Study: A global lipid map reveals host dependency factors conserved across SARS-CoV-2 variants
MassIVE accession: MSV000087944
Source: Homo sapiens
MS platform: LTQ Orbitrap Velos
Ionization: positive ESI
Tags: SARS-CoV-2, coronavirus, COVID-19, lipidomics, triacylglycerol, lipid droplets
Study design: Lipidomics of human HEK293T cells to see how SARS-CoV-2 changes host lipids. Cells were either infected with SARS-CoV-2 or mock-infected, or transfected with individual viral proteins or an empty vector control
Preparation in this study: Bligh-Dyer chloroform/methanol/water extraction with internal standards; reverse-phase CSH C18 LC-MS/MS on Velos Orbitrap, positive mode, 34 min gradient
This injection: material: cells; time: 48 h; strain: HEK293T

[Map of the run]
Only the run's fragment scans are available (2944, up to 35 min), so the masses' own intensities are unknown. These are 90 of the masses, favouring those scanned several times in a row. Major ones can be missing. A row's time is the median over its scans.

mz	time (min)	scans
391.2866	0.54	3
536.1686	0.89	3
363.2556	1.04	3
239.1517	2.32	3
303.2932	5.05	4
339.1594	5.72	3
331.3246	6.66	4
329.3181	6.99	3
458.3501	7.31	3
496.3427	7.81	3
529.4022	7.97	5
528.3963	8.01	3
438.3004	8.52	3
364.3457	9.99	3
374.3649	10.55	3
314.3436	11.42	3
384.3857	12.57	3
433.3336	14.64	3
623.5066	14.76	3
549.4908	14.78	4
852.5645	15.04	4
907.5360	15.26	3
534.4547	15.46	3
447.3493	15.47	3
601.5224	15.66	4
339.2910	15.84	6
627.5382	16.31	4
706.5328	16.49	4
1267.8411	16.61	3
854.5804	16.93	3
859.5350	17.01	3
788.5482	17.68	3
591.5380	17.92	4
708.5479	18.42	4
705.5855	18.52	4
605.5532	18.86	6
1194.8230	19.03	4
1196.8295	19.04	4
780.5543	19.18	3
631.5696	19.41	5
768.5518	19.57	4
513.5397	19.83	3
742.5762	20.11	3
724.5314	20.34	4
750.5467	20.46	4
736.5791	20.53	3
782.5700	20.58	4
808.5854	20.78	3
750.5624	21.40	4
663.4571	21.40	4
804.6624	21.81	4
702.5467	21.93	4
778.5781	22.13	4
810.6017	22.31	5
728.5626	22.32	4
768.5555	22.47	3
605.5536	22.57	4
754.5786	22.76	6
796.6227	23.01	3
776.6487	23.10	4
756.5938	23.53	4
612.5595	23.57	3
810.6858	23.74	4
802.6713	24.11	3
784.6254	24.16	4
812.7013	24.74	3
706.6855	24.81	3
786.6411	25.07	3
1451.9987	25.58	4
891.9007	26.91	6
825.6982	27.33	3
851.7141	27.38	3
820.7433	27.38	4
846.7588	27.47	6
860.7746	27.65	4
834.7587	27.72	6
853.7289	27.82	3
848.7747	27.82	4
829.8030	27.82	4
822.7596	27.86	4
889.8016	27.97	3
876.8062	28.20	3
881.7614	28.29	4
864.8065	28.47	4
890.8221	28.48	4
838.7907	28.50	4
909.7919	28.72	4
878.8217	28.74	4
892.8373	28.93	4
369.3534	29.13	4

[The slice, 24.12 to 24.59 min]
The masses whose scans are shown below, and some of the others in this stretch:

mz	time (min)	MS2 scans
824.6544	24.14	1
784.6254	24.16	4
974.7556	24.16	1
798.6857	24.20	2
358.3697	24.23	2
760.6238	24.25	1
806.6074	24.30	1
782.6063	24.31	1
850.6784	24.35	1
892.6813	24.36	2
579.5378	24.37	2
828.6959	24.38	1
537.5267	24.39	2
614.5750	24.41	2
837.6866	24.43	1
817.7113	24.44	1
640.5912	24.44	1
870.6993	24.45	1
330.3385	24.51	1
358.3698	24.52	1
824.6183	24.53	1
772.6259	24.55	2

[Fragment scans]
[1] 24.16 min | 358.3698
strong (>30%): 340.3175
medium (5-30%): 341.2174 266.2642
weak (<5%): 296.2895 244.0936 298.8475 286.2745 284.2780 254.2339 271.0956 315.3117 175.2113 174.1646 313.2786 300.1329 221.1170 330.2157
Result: Ion formula C22H48NO2+; adduct and structure open.

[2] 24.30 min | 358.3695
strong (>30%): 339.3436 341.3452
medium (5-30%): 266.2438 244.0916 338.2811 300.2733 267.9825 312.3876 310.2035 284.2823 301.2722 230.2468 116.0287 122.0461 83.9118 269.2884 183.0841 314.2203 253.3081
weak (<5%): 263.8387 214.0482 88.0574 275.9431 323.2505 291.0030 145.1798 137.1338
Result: Best ion formula, uncertain: C22H48NO2+. Much of the strong signal is not assigned to this ion.

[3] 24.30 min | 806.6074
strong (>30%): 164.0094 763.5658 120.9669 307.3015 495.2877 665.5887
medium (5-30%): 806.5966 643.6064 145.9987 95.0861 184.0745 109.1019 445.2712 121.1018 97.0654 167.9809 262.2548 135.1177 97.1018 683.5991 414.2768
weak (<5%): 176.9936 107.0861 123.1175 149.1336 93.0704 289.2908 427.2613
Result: Best ion formula, uncertain: C45H86NNaO7P+.
Peak formulas, by exact mass:
  93.0704 C7H9+
  95.0861 C7H11+
  97.0654 C6H9O+
  97.1018 C7H13+
  107.0861 C8H11+
  109.1019 C8H13+
  121.1018 C9H13+
  123.1175 C9H15+
  135.1177 C10H15+
  145.9987 C2H6NNaO3P+
  149.1336 C11H17+
  164.0094 C2H8NNaO4P+
  176.9936 C3H7NaO5P+
  262.2548 C18H32N+
  289.2908 C21H37+
  307.3015 C21H39O+
  414.2768 C20H42NNaO4P+
  445.2712 C21H43NaO6P+
  495.2877 C25H45NaO6P+
  643.6064 C43H79O3+ loss of C2H7NNaO4P
  683.5991 C43H80NaO4+ loss of C2H6NO3P
  763.5658 C43H81NaO7P+ loss of C2H5N

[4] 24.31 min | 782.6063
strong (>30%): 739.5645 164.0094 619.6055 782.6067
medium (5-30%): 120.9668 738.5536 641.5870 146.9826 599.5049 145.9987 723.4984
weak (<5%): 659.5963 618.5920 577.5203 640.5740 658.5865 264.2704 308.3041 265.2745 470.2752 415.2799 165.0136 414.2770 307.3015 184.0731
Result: Tentatively the lipid PE O-38:1 (C43H86NO7P, [M+Na]+).
Peak formulas, by exact mass:
  145.9987 C2H6NNaO3P+
  146.9826 C2H5NaO4P+
  164.0094 C2H8NNaO4P+
  641.5870 C41H78NaO3+ loss of C2H8NO4P
  739.5645 C41H81NaO7P+ loss of C2H5N
  782.6067 C43H86NNaO7P+ precursor

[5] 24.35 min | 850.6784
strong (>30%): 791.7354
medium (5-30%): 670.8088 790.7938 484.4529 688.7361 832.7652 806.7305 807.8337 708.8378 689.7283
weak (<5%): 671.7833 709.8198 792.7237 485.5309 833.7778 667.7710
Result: Best ion formula, uncertain: C48H93NNaO9+. This ion alone may not settle the call.

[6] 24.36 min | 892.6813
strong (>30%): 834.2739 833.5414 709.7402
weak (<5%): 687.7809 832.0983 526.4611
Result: Ion formula C50H96NNaO8P+; adduct and structure open. A better scan would help confirm this. Much of the strong signal is not assigned to this ion.

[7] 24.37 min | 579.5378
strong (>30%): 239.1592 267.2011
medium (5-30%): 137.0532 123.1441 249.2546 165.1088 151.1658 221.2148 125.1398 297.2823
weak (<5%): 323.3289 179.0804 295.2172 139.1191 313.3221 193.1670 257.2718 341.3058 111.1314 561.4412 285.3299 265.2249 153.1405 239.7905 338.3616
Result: Ion formula C37H71O4+; adduct and structure open. A better scan would help confirm this. Much of the strong signal is not assigned to this ion.

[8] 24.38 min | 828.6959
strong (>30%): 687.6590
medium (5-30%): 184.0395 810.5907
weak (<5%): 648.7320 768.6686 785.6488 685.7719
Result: Best ion formula, uncertain: C48H94NO9+. A better scan would help confirm this.

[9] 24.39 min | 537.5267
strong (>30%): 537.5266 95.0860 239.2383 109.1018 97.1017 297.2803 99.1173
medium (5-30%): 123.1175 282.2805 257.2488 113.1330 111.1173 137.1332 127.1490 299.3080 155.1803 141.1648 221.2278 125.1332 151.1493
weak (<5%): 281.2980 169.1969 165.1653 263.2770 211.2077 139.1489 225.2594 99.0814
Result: Ranked ion formulas (unconfirmed): C35H69O3+, score 0.82. If right, neutral C35H68O3, [M+H]+. Under C35H69O3+: fragments: 297.2803 C19H37O2+, 257.2488 C16H33O2+, 239.2383 C16H31O+, 221.2278 C16H29+, 211.2077 C14H27O+, 169.1969 C12H25+, 165.1653 C12H21+, 155.1803 C11H23+, 151.1493 C11H19+, 141.1648 C10H21+, 139.1489 C10H19+, 137.1332 C10H17+, 127.1490 C9H19+, 125.1332 C9H17+, 123.1175 C9H15+, 113.1330 C8H17+, 111.1173 C8H15+, 109.1018 C8H13+, 99.1173 C7H15+, 97.1017 C7H13+, 95.0860 C7H11+. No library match.

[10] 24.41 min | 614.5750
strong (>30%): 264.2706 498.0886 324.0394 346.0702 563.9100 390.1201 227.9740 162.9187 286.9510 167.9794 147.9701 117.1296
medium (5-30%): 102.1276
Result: Best ion formula, uncertain: C37H76NO5+.

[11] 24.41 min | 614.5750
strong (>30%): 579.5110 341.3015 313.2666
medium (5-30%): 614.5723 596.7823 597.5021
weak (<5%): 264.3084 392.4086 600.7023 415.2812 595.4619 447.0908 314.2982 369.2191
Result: Best ion formula, uncertain: C37H76NO5+. A better scan would help confirm this. Much of the strong signal is not assigned to this ion.

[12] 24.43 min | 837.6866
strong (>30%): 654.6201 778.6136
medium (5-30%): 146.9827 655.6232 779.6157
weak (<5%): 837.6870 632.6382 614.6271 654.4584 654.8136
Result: Probably SM 42:1;O2, C47H95N2O6P, as [M+Na]+.
Peak formulas, by exact mass:
  146.9827 C2H5NaO4P+
  778.6136 C44H86NNaO6P+ loss of C3H9N
  837.6870 C47H95N2NaO6P+ precursor

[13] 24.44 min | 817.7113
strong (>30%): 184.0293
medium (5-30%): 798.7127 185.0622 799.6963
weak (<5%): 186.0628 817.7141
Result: Best ion formula, uncertain: C47H96N2O6P+. The selected precursor is its M+2 isotope peak.

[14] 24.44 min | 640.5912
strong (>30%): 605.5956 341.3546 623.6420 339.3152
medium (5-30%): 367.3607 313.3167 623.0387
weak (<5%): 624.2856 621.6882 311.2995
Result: Best ion formula, uncertain: C39H78NO5+. A better scan would help confirm this. Much of the strong signal is not assigned to this ion.

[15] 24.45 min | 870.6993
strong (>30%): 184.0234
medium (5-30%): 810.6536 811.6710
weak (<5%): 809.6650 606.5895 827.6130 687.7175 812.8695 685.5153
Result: Best ion formula, uncertain: C50H97NO8P+. A better scan would help confirm this.

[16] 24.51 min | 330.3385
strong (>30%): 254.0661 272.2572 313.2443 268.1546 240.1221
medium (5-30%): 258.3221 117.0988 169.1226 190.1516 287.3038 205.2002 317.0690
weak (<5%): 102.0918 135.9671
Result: Best ion formula, uncertain: C20H44NO2+. Much of the strong signal is not assigned to this ion.

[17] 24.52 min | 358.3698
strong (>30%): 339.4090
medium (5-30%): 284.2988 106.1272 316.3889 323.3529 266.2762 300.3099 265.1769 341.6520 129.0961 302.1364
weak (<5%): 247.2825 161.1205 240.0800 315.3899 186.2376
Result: Ion formula C22H48NO2+; adduct and structure open. A better scan would help confirm this.

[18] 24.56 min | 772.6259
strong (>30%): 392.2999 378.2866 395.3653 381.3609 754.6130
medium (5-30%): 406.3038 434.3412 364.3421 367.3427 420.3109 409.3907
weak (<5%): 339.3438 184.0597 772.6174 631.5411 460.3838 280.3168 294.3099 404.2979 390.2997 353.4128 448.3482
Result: Best ion formula, uncertain: C44H87NO7P+.

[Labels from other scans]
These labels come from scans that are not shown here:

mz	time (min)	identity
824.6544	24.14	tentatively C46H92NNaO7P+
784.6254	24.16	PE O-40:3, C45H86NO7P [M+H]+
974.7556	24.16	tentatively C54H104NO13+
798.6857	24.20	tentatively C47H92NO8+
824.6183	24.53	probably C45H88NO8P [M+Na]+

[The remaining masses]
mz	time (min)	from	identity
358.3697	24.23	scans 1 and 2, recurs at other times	probably C22H48NO2+ (perhaps background, or a peak's tail)
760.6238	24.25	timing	probably [M+H]+ of the molecule that gives 782.6063 (tentatively PE O-38:1)
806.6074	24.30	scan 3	tentatively C45H86NNaO7P+
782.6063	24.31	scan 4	tentatively PE O-38:1, C43H86NO7P [M+Na]+
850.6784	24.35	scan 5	tentatively C48H93NNaO9+
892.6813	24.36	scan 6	probably C50H96NNaO8P+ (the spectrum may be mixed)
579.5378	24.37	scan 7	probably C37H71O4+ (the spectrum may be mixed)
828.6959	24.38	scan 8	tentatively C48H94NO9+
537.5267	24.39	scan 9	no label
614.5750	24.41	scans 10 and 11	tentatively C37H76NO5+
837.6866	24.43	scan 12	likely SM 42:1;O2, C47H95N2O6P [M+Na]+
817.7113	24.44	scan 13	perhaps an isotope peak of C47H96N2O6P+
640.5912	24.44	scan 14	tentatively C39H78NO5+ (the spectrum may be mixed)
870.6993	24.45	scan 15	tentatively C50H97NO8P+
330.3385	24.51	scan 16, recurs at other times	tentatively C20H44NO2+ (the spectrum may be mixed) (perhaps background, or a peak's tail)
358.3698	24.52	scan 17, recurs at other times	probably C22H48NO2+ (perhaps background, or a peak's tail)
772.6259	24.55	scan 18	tentatively C44H87NO7P+

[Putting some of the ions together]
- At 24.31 min, 2 masses probably come from one molecule, tentatively PE O-38:1 (C43H86NO7P): 782.6063 [M+Na]+ and 760.6238 [M+H]+.